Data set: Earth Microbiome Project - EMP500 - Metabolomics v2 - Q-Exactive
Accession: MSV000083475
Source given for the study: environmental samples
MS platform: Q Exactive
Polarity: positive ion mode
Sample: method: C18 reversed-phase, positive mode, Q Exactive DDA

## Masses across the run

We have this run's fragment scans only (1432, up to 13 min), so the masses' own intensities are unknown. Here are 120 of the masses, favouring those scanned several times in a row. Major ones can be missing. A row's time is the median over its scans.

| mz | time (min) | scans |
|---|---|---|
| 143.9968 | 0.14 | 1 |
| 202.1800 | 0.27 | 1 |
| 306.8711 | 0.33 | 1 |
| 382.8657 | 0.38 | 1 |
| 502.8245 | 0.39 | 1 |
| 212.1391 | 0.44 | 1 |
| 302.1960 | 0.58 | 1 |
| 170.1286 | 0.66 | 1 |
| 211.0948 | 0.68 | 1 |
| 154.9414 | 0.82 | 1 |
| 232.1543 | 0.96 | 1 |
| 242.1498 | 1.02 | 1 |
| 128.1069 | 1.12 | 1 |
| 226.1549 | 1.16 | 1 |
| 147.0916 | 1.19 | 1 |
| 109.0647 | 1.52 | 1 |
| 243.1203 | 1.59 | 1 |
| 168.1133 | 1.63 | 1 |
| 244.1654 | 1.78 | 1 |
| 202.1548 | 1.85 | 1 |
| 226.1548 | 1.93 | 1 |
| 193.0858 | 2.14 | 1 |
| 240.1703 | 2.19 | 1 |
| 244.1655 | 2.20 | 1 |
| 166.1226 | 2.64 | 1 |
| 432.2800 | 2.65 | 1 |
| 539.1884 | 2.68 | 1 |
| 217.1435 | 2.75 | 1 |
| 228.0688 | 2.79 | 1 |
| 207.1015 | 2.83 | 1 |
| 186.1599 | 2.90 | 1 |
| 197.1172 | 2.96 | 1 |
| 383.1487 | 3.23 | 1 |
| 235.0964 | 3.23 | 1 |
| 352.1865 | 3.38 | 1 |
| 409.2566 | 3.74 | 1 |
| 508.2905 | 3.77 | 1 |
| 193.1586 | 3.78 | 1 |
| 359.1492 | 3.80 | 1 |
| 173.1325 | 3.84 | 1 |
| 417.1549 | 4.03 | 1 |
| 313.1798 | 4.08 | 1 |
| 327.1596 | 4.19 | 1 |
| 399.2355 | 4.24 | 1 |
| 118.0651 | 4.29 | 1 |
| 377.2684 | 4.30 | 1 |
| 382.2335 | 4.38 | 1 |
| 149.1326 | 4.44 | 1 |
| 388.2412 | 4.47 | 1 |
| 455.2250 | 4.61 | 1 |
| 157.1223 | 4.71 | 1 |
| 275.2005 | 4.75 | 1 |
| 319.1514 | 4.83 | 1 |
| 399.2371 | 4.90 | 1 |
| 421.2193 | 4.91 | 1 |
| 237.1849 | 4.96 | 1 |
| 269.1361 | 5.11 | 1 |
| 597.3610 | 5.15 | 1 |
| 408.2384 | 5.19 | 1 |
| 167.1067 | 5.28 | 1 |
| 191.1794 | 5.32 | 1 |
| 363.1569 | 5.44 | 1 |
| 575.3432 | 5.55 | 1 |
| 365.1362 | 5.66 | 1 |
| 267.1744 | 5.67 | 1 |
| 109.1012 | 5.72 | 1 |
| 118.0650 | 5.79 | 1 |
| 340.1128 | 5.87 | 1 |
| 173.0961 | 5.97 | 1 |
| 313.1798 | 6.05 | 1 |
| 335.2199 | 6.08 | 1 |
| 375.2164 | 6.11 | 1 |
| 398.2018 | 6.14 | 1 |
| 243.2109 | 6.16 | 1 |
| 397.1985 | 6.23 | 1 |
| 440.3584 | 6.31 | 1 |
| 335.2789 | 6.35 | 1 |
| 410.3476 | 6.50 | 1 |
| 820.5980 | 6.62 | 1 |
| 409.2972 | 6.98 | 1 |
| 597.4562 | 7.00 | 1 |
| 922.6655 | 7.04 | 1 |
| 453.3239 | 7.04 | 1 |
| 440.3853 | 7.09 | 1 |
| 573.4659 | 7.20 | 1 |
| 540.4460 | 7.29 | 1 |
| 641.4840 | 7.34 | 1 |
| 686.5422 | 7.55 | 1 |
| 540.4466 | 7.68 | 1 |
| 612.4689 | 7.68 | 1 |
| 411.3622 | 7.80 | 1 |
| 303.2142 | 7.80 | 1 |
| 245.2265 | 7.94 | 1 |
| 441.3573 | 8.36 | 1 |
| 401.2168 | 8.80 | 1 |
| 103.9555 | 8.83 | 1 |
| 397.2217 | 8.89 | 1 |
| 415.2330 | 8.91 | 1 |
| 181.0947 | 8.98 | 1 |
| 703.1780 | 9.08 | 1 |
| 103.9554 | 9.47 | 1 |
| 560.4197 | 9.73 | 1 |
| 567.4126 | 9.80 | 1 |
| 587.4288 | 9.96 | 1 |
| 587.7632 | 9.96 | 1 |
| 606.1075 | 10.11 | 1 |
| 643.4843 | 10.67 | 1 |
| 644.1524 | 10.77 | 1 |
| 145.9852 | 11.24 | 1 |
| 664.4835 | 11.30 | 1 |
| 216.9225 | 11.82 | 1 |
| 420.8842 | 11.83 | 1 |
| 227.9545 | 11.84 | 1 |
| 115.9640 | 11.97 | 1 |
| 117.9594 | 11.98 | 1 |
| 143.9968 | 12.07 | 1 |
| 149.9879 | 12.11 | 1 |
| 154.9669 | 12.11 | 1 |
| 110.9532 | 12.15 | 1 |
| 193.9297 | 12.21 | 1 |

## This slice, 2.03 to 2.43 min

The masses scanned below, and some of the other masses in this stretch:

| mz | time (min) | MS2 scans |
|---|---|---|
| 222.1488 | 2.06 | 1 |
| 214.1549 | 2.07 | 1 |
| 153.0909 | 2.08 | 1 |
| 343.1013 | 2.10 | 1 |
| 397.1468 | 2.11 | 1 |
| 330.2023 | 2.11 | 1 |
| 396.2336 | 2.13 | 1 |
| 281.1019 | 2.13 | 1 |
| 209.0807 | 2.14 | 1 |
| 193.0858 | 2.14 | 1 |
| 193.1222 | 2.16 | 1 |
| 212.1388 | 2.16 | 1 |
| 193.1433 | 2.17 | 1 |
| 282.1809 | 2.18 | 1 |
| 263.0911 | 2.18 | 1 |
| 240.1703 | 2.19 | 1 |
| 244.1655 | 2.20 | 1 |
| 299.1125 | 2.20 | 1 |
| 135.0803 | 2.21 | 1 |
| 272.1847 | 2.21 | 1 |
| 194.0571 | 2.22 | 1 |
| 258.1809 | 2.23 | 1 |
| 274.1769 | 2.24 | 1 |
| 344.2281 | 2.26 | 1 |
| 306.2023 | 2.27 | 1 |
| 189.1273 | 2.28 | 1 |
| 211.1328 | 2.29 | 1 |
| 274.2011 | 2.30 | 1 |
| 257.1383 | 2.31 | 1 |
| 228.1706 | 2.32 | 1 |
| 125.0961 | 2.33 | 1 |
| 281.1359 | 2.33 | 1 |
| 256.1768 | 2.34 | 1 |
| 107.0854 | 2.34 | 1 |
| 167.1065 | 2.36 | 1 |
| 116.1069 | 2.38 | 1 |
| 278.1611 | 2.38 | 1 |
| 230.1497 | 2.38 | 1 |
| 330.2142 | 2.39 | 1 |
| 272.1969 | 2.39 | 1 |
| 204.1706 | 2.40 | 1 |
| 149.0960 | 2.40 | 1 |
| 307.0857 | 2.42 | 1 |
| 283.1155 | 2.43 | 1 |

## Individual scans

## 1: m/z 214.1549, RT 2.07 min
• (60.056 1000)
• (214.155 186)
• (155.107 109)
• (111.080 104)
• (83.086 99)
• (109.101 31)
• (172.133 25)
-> Ion formula C10H20N3O2+; adduct and structure open.
Fragment ions:
m/z 214.155 precursor
m/z 155.107 C9H15O2+ (CH5N3 lost)
m/z 111.080 C7H11O+ (C3H9N3O lost)
m/z 83.086 C6H11+ (C4H9N3O2 lost)

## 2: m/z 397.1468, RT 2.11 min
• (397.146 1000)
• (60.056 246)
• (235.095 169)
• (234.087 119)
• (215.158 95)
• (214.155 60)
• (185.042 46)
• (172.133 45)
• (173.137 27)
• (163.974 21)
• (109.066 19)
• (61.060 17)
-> C17H26NaO9+; most likely C17H26O9 as [M+Na]+. No structure assigned.
Fragment ions:
m/z 397.146 precursor
m/z 235.095 C11H16NaO4+ (C6H10O5 lost)
m/z 234.087 C11H15NaO4+•
m/z 185.042 C6H10NaO5+
m/z 109.066 C7H9O+
Structure candidates for C17H26O9 [M+Na]+, most likely first:
Dihydrosyringin, COc1cc(CCCO)cc(OC)c1OC1OC(CO)C(O)C(O)C1O: 0.10
none of these: 0.90

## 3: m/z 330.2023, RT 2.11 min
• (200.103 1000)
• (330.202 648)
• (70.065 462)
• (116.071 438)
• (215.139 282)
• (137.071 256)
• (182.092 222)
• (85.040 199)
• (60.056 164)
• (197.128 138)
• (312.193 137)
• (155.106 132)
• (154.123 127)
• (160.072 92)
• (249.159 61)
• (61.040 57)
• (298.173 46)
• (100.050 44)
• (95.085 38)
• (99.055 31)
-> Ion formula C15H28N3O5+; adduct and structure open. Class: Carboxylic acids and derivatives.
Fragment ions:
m/z 330.202 precursor
m/z 312.193 C15H26N3O4+ (H2O lost)
m/z 249.159 C14H21N2O2+
m/z 215.139 C10H19N2O3+ (C5H9NO2 lost)
m/z 200.103 C8H14N3O3+ (C7H14O2 lost)
m/z 197.128 C10H17N2O2+ (C5H11NO3 lost)
m/z 182.092 C8H12N3O2+ (C7H16O3 lost)
m/z 160.072 C5H10N3O3+ (C10H18O2 lost)
m/z 155.106 C9H15O2+ (C6H13N3O3 lost)
m/z 154.123 C9H16NO+ (C6H12N2O4 lost)
m/z 137.071 C7H9N2O+ (C8H19NO4 lost)
m/z 116.071 C5H10NO2+
m/z 100.050 C3H6N3O+
m/z 85.040 C3H5N2O+
m/z 70.065 C4H8N+

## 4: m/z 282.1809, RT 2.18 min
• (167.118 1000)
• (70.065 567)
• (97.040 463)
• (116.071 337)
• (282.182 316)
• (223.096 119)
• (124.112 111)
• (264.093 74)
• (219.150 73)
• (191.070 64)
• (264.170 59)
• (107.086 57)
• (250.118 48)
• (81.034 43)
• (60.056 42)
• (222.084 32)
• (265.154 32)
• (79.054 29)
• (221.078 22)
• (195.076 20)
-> Ion formula probably C14H24N3O3+.
Fragment ions:
m/z 282.182 precursor
m/z 264.170 C14H22N3O2+ (H2O lost)
m/z 219.150 C13H19N2O+ (CH5NO2 lost)
m/z 167.118 C9H15N2O+ (C5H9NO2 lost)
m/z 124.112 C8H14N+ (C6H10N2O3 lost)
m/z 116.071 C5H10NO2+ (C9H14N2O lost)
m/z 107.086 C8H11+ (C6H13N3O3 lost)
m/z 97.040 C4H5N2O+ (C10H19NO2 lost)
m/z 81.034 C5H5O+
m/z 70.065 C4H8N+

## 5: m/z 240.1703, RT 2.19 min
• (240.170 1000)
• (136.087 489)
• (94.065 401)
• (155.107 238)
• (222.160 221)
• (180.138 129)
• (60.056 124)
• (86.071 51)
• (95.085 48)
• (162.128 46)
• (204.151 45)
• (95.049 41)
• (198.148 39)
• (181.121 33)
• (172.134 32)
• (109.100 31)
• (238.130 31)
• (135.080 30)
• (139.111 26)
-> Ion formula C12H22N3O2+; adduct and structure open.
Fragment ions:
m/z 240.170 precursor
m/z 222.160 C12H20N3O+ (H2O lost)
m/z 198.148 C11H20NO2+ (CH2N2 lost)
m/z 181.121 C11H17O2+ (CH5N3 lost)
m/z 180.138 C11H18NO+ (CH4N2O lost)
m/z 172.134 C9H18NO2+ (C3H4N2 lost)
m/z 162.128 C11H16N+ (CH6N2O2 lost)
m/z 155.107 C9H15O2+ (C3H7N3 lost)
m/z 136.087 C7H10N3+ (C5H12O2 lost)
m/z 135.080 C9H11O+ (C3H11N3O lost)
m/z 109.100 C8H13+ (C4H9N3O2 lost)
m/z 95.085 C7H11+ (C5H11N3O2 lost)
m/z 95.049 C6H7O+ (C6H15N3O lost)
m/z 94.065 C6H8N+ (C6H14N2O2 lost)
m/z 86.071 C3H8N3+ (C9H14O2 lost)

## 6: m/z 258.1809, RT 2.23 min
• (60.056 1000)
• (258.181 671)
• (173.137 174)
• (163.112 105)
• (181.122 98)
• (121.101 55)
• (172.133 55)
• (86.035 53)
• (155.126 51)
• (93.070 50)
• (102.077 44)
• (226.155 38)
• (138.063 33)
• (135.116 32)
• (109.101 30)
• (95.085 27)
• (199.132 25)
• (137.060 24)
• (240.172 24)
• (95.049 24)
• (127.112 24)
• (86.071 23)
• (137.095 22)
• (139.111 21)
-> Ion formula C12H24N3O3+; adduct and structure open. This ion alone may not settle the call.
Fragment ions:
m/z 258.181 precursor
m/z 181.122 C11H17O2+ (CH7N3O lost)
m/z 172.133 C9H18NO2+ (C3H6N2O lost)
m/z 163.112 C11H15O+
m/z 121.101 C9H13+ (C3H11N3O3 lost)
m/z 93.070 C7H9+ (C5H15N3O3 lost)

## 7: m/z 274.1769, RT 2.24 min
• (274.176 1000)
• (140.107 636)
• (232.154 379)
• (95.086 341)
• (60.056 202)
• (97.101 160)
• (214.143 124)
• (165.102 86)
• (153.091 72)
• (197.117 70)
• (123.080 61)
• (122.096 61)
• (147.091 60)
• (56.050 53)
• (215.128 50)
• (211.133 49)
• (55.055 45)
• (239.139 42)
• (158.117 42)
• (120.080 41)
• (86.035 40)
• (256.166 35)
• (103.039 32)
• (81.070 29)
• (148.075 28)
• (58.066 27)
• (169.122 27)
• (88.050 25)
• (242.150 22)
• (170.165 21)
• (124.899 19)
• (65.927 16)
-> C12H24N3O4+; most likely C12H23N3O4 as [M+H]+. No structure assigned.
Fragment ions:
m/z 274.176 precursor
m/z 256.166 C12H22N3O3+ (H2O lost)
m/z 239.139 C12H19N2O3+ (H2O + NH3 lost)
m/z 232.154 C11H22NO4+ (CH2N2 lost)
m/z 215.128 C11H19O4+ (CH5N3 lost)
m/z 214.143 C11H20NO3+ (CH4N2O lost)
m/z 197.117 C11H17O3+ (CH7N3O lost)
m/z 169.122 C10H17O2+ (C2H7N3O2 lost)
m/z 165.102 C9H13N2O+
m/z 158.117 C8H16NO2+ (C4H8N2O2 lost)
m/z 153.091 C9H13O2+ (C3H11N3O2 lost)
m/z 147.091 C9H11N2+
m/z 140.107 C8H14NO+ (C4H10N2O3 lost)
m/z 123.080 C8H11O+ (C4H13N3O3 lost)
m/z 122.096 C8H12N+ (C4H12N2O4 lost)
m/z 120.080 C8H10N+
m/z 103.039 C4H7O3+ (C8H17N3O lost)
m/z 97.101 C7H13+ (C5H11N3O4 lost)
m/z 95.086 C7H11+ (C5H13N3O4 lost)
m/z 81.070 C6H9+ (C6H15N3O4 lost)
m/z 58.066 C3H8N+
m/z 56.050 C3H6N+
m/z 55.055 C4H7+

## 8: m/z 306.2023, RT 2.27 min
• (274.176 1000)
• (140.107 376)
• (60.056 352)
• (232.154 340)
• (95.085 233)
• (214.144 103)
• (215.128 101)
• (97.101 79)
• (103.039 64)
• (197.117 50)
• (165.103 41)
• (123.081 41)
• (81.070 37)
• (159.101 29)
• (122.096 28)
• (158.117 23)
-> Ion formula probably C13H28N3O5+.
Fragment ions:
m/z 274.176 C12H24N3O4+ (CH4O lost)
m/z 232.154 C11H22NO4+ (C2H6N2O lost)
m/z 215.128 C11H19O4+ (C2H9N3O lost)
m/z 214.144 C11H20NO3+ (C2H8N2O2 lost)
m/z 197.117 C11H17O3+
m/z 165.103 C9H13N2O+
m/z 140.107 C8H14NO+ (C5H14N2O4 lost)
m/z 123.081 C8H11O+
m/z 103.039 C4H7O3+
m/z 97.101 C7H13+
m/z 95.085 C7H11+

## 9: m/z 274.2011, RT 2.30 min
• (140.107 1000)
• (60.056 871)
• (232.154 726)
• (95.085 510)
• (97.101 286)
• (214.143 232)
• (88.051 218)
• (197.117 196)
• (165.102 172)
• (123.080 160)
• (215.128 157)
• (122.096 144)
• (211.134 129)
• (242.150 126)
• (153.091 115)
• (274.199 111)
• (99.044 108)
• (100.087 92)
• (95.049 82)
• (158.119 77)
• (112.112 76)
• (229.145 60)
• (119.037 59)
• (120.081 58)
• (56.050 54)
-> Ion formula C14H28NO4+; adduct and structure open. This scan alone may not settle the call.
Fragment ions:
m/z 274.199 precursor
m/z 232.154 C11H22NO4+ (C3H6 lost)
m/z 215.128 C11H19O4+ (C3H9N lost)
m/z 214.143 C11H20NO3+ (C3H8O lost)
m/z 211.134 C12H19O3+
m/z 197.117 C11H17O3+
m/z 140.107 C8H14NO+ (C6H14O3 lost)
m/z 123.080 C8H11O+
m/z 122.096 C8H12N+
m/z 120.081 C8H10N+
m/z 112.112 C7H14N+ (C7H14O4 lost)
m/z 99.044 C5H7O2+ (C9H21NO2 lost)
m/z 97.101 C7H13+ (C7H15NO4 lost)
m/z 95.085 C7H11+ (C7H17NO4 lost)
m/z 95.049 C6H7O+
m/z 56.050 C3H6N+

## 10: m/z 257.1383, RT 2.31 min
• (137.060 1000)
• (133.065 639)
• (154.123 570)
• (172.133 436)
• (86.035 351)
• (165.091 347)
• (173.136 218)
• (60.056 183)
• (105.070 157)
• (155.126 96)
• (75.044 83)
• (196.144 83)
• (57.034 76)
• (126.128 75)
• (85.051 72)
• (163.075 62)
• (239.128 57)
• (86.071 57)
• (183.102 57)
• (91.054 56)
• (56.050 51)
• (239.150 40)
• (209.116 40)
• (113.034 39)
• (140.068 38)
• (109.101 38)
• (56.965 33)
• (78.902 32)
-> C13H21O5+; most likely C13H20O5 as [M+H]+. No structure assigned.
Fragment ions:
m/z 239.128 C13H19O4+ (H2O lost)
m/z 183.102 C10H15O3+ (C3H6O2 lost)
m/z 165.091 C10H13O2+ (C3H8O3 lost)
m/z 163.075 C10H11O2+
m/z 137.060 C8H9O2+ (C5H12O3 lost)
m/z 133.065 C9H9O+
m/z 105.070 C8H9+ (C5H12O5 lost)
m/z 91.054 C7H7+ (C6H14O5 lost)
m/z 75.044 C3H7O2+ (C10H14O3 lost)
m/z 57.034 C3H5O+
Structure candidates for C13H20O5 [M+H]+, most likely first:
2-[4-(3-Hydroxypropyl)-2-methoxyphenoxy]-1,3-propanediol, COc1cc(CCCO)ccc1OC(CO)CO: 0.49
none of these: 0.51

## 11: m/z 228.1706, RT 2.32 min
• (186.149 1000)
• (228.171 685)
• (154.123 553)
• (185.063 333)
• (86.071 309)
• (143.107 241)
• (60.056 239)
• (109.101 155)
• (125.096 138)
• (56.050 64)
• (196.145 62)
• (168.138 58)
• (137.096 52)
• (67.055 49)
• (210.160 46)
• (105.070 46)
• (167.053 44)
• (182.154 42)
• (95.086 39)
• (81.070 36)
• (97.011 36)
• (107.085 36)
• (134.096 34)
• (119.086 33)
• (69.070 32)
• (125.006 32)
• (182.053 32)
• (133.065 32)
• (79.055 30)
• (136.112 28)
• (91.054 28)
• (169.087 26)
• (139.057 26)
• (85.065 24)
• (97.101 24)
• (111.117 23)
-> Ion formula probably C11H22N3O2+.
Fragment ions:
m/z 228.171 precursor
m/z 210.160 C11H20N3O+ (H2O lost)
m/z 196.145 C10H18N3O+ (CH4O lost)
m/z 186.149 C10H20NO2+ (CH2N2 lost)
m/z 168.138 C10H18NO+ (CH4N2O lost)
m/z 154.123 C9H16NO+ (C2H6N2O lost)
m/z 143.107 C8H15O2+ (C3H7N3 lost)
m/z 137.096 C9H13O+ (C2H9N3O lost)
m/z 125.096 C8H13O+ (C3H9N3O lost)
m/z 109.101 C8H13+ (C3H9N3O2 lost)
m/z 105.070 C8H9+
m/z 86.071 C3H8N3+ (C8H14O2 lost)
m/z 67.055 C5H7+ (C6H15N3O2 lost)
m/z 56.050 C3H6N+ (C8H16N2O2 lost)

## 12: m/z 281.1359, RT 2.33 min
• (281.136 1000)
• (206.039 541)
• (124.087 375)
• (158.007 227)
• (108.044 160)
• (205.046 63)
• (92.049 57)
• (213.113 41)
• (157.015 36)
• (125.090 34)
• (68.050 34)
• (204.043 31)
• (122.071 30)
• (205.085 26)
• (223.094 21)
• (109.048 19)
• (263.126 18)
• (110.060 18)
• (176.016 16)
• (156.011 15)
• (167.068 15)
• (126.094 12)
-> Ion formula probably C13H22NaO5+. This ion alone may not settle the call.

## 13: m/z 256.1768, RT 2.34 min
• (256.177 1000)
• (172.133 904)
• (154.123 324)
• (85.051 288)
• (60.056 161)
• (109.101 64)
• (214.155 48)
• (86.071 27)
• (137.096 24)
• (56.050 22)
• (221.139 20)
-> Fragments with one fitting formula: 109.101 C8H13+.

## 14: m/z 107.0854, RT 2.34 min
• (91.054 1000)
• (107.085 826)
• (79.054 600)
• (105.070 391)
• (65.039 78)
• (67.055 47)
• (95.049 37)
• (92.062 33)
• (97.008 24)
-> Ion formula C8H11+; adduct and structure open.
Fragment ions:
m/z 107.085 precursor
m/z 91.054 C7H7+ (CH4 lost)
m/z 79.054 C6H7+ (C2H4 lost)
m/z 67.055 C5H7+ (C3H4 lost)
m/z 65.039 C5H5+ (C3H6 lost)

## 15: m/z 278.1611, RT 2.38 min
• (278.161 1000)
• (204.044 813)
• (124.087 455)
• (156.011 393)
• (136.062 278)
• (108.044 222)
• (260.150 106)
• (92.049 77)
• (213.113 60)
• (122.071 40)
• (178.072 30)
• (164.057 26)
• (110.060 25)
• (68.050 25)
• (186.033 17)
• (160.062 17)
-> Neutral losses: H2O to 260.150. Fragments with one fitting formula: 136.062 C5H6N5+, 124.087 C6H10N3+, 92.049 C6H6N+. Possible markers: 136.062 (protonated adenine).

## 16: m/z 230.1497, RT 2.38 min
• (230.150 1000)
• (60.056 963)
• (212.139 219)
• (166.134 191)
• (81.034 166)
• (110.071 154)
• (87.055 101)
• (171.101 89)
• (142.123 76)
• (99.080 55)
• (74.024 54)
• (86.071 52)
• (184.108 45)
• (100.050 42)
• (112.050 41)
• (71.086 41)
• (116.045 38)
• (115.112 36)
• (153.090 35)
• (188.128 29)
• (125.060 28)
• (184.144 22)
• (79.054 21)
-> C10H20N3O3+; most likely C10H19N3O3 as [M+H]+. No structure assigned.
Fragment ions:
m/z 230.150 precursor
m/z 212.139 C10H18N3O2+ (H2O lost)
m/z 184.108 C8H14N3O2+ (C2H6O lost)
m/z 171.101 C9H15O3+ (CH5N3 lost)
m/z 166.134 C9H16N3+ (CH2O2 + H2O lost)
m/z 142.123 C8H16NO+ (C2H4N2O2 lost)
m/z 112.050 C4H6N3O+ (C6H14O2 lost)
m/z 110.071 C5H8N3+ (C5H12O3 lost)
m/z 100.050 C3H6N3O+ (C7H14O2 lost)
m/z 99.080 C6H11O+ (C4H9N3O2 lost)
m/z 87.055 C3H7N2O+ (C7H13NO2 lost)
m/z 86.071 C3H8N3+ (C7H12O3 lost)
m/z 81.034 C5H5O+ (C5H15N3O2 lost)
m/z 74.024 C2H4NO2+ (C8H16N2O lost)
m/z 71.086 C5H11+ (C5H9N3O3 lost)
Structure candidates for C10H19N3O3 [M+H]+, most likely first:
CCCCCC(=O)CC(N=C(N)N)C(=O)O (in silico): 0.16
none of these: 0.84

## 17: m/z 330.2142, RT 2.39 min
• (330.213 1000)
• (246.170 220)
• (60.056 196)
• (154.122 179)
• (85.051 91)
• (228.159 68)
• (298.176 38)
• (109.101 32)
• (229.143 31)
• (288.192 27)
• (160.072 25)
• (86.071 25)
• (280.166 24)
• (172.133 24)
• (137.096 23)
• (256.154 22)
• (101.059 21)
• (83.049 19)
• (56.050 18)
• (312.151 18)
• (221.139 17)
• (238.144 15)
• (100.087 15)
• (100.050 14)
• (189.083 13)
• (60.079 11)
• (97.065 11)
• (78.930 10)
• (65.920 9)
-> Fragments with one fitting formula: 172.133 C9H18NO2+, 154.122 C9H16NO+, 137.096 C9H13O+, 109.101 C8H13+, 101.059 C5H9O2+, 100.087 C4H10N3+, 100.050 C3H6N3O+, 86.071 C3H8N3+, 83.049 C5H7O+, 56.050 C3H6N+.

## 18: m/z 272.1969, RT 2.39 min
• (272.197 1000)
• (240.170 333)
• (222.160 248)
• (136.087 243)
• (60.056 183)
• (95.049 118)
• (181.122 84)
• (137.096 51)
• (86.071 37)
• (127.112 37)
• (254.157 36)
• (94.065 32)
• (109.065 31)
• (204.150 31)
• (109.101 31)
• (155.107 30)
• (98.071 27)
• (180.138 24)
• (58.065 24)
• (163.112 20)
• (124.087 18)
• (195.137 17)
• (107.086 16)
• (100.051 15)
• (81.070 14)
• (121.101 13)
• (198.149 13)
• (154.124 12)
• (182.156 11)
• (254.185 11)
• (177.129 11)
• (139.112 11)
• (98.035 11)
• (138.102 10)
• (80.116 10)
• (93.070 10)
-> Level 4: C13H25N3O3 | [M+H]+.
Fragment ions:
m/z 272.197 precursor
m/z 240.170 C12H22N3O2+ (CH4O lost)
m/z 222.160 C12H20N3O+
m/z 204.150 C12H18N3+
m/z 195.137 C12H19O2+ (CH7N3O lost)
m/z 181.122 C11H17O2+ (C2H9N3O lost)
m/z 180.138 C11H18NO+ (C2H8N2O2 lost)
m/z 163.112 C11H15O+
m/z 155.107 C9H15O2+ (C4H11N3O lost)
m/z 137.096 C9H13O+ (C4H13N3O2 lost)
m/z 136.087 C7H10N3+
m/z 127.112 C8H15O+ (C5H11N3O2 lost)
m/z 124.087 C6H10N3+ (C7H16O3 lost)
m/z 109.101 C8H13+ (C5H13N3O3 lost)
m/z 109.065 C7H9O+ (C6H17N3O2 lost)
m/z 107.086 C8H11+ (C5H15N3O3 lost)
m/z 100.051 C3H6N3O+ (C10H20O2 lost)
m/z 98.071 C4H8N3+ (C9H18O3 lost)
m/z 95.049 C6H7O+ (C7H19N3O2 lost)
m/z 94.065 C6H8N+ (C7H18N2O3 lost)
m/z 86.071 C3H8N3+ (C10H18O3 lost)
m/z 81.070 C6H9+ (C7H17N3O3 lost)
m/z 58.065 C3H8N+

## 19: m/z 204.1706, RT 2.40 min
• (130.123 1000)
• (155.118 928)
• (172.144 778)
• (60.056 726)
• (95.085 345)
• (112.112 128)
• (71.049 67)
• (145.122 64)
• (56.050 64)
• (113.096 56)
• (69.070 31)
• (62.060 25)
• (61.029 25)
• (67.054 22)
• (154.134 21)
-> Ion formula probably C9H22N3O2+.
Fragment ions:
m/z 172.144 C8H18N3O+ (CH4O lost)
m/z 155.118 C8H15N2O+
m/z 145.122 C8H17O2+ (CH5N3 lost)
m/z 130.123 C7H16NO+ (C2H6N2O lost)
m/z 113.096 C7H13O+ (C2H9N3O lost)
m/z 112.112 C7H14N+ (C2H8N2O2 lost)
m/z 95.085 C7H11+
m/z 71.049 C4H7O+ (C5H15N3O lost)
m/z 56.050 C3H6N+ (C6H16N2O2 lost)

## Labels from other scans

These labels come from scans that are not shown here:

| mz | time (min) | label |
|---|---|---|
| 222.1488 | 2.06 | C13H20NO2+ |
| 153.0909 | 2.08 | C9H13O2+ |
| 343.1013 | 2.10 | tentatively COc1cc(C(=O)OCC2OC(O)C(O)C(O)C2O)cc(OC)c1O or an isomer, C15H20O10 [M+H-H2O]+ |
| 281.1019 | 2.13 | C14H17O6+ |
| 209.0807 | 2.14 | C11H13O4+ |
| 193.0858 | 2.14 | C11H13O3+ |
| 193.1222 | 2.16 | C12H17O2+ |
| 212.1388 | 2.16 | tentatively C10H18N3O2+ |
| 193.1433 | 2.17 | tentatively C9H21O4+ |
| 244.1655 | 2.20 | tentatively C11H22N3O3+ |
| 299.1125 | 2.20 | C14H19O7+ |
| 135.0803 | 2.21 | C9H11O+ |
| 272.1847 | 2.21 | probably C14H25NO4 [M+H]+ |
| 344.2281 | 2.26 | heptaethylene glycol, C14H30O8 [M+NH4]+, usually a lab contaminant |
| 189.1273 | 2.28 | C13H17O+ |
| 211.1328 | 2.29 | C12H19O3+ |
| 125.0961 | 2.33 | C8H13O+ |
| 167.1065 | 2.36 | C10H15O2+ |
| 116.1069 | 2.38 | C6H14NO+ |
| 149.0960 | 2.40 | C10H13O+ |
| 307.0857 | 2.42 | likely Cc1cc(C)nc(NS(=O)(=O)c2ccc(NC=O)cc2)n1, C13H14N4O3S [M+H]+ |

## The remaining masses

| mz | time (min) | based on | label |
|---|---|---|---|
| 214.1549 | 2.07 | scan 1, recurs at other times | C10H20N3O2+ (perhaps background, or a peak's tail) |
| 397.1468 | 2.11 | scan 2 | probably C17H26O9 [M+Na]+ |
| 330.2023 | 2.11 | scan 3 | C15H28N3O5+ |
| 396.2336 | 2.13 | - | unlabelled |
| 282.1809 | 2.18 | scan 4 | tentatively C14H24N3O3+ |
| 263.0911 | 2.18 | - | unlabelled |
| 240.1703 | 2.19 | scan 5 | C12H22N3O2+ |
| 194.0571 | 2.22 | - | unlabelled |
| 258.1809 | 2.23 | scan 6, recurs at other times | probably C12H24N3O3+ (perhaps background, or a peak's tail) |
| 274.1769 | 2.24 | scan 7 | probably C12H23N3O4 [M+H]+ |
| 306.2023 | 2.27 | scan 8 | tentatively C13H28N3O5+ |
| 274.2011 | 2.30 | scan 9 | probably C14H28NO4+ |
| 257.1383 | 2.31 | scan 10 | probably C13H20O5 [M+H]+ |
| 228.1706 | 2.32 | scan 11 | tentatively C11H22N3O2+ |
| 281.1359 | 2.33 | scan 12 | tentatively C13H22NaO5+ |
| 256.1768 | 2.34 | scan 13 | unlabelled |
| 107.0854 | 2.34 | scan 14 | C8H11+ |
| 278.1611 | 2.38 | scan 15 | unlabelled |
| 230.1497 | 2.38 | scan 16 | probably C10H19N3O3 [M+H]+ |
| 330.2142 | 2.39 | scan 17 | unlabelled |
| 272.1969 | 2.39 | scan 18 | probably C13H25N3O3 [M+H]+ |
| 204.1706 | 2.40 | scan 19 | tentatively C9H22N3O2+ |
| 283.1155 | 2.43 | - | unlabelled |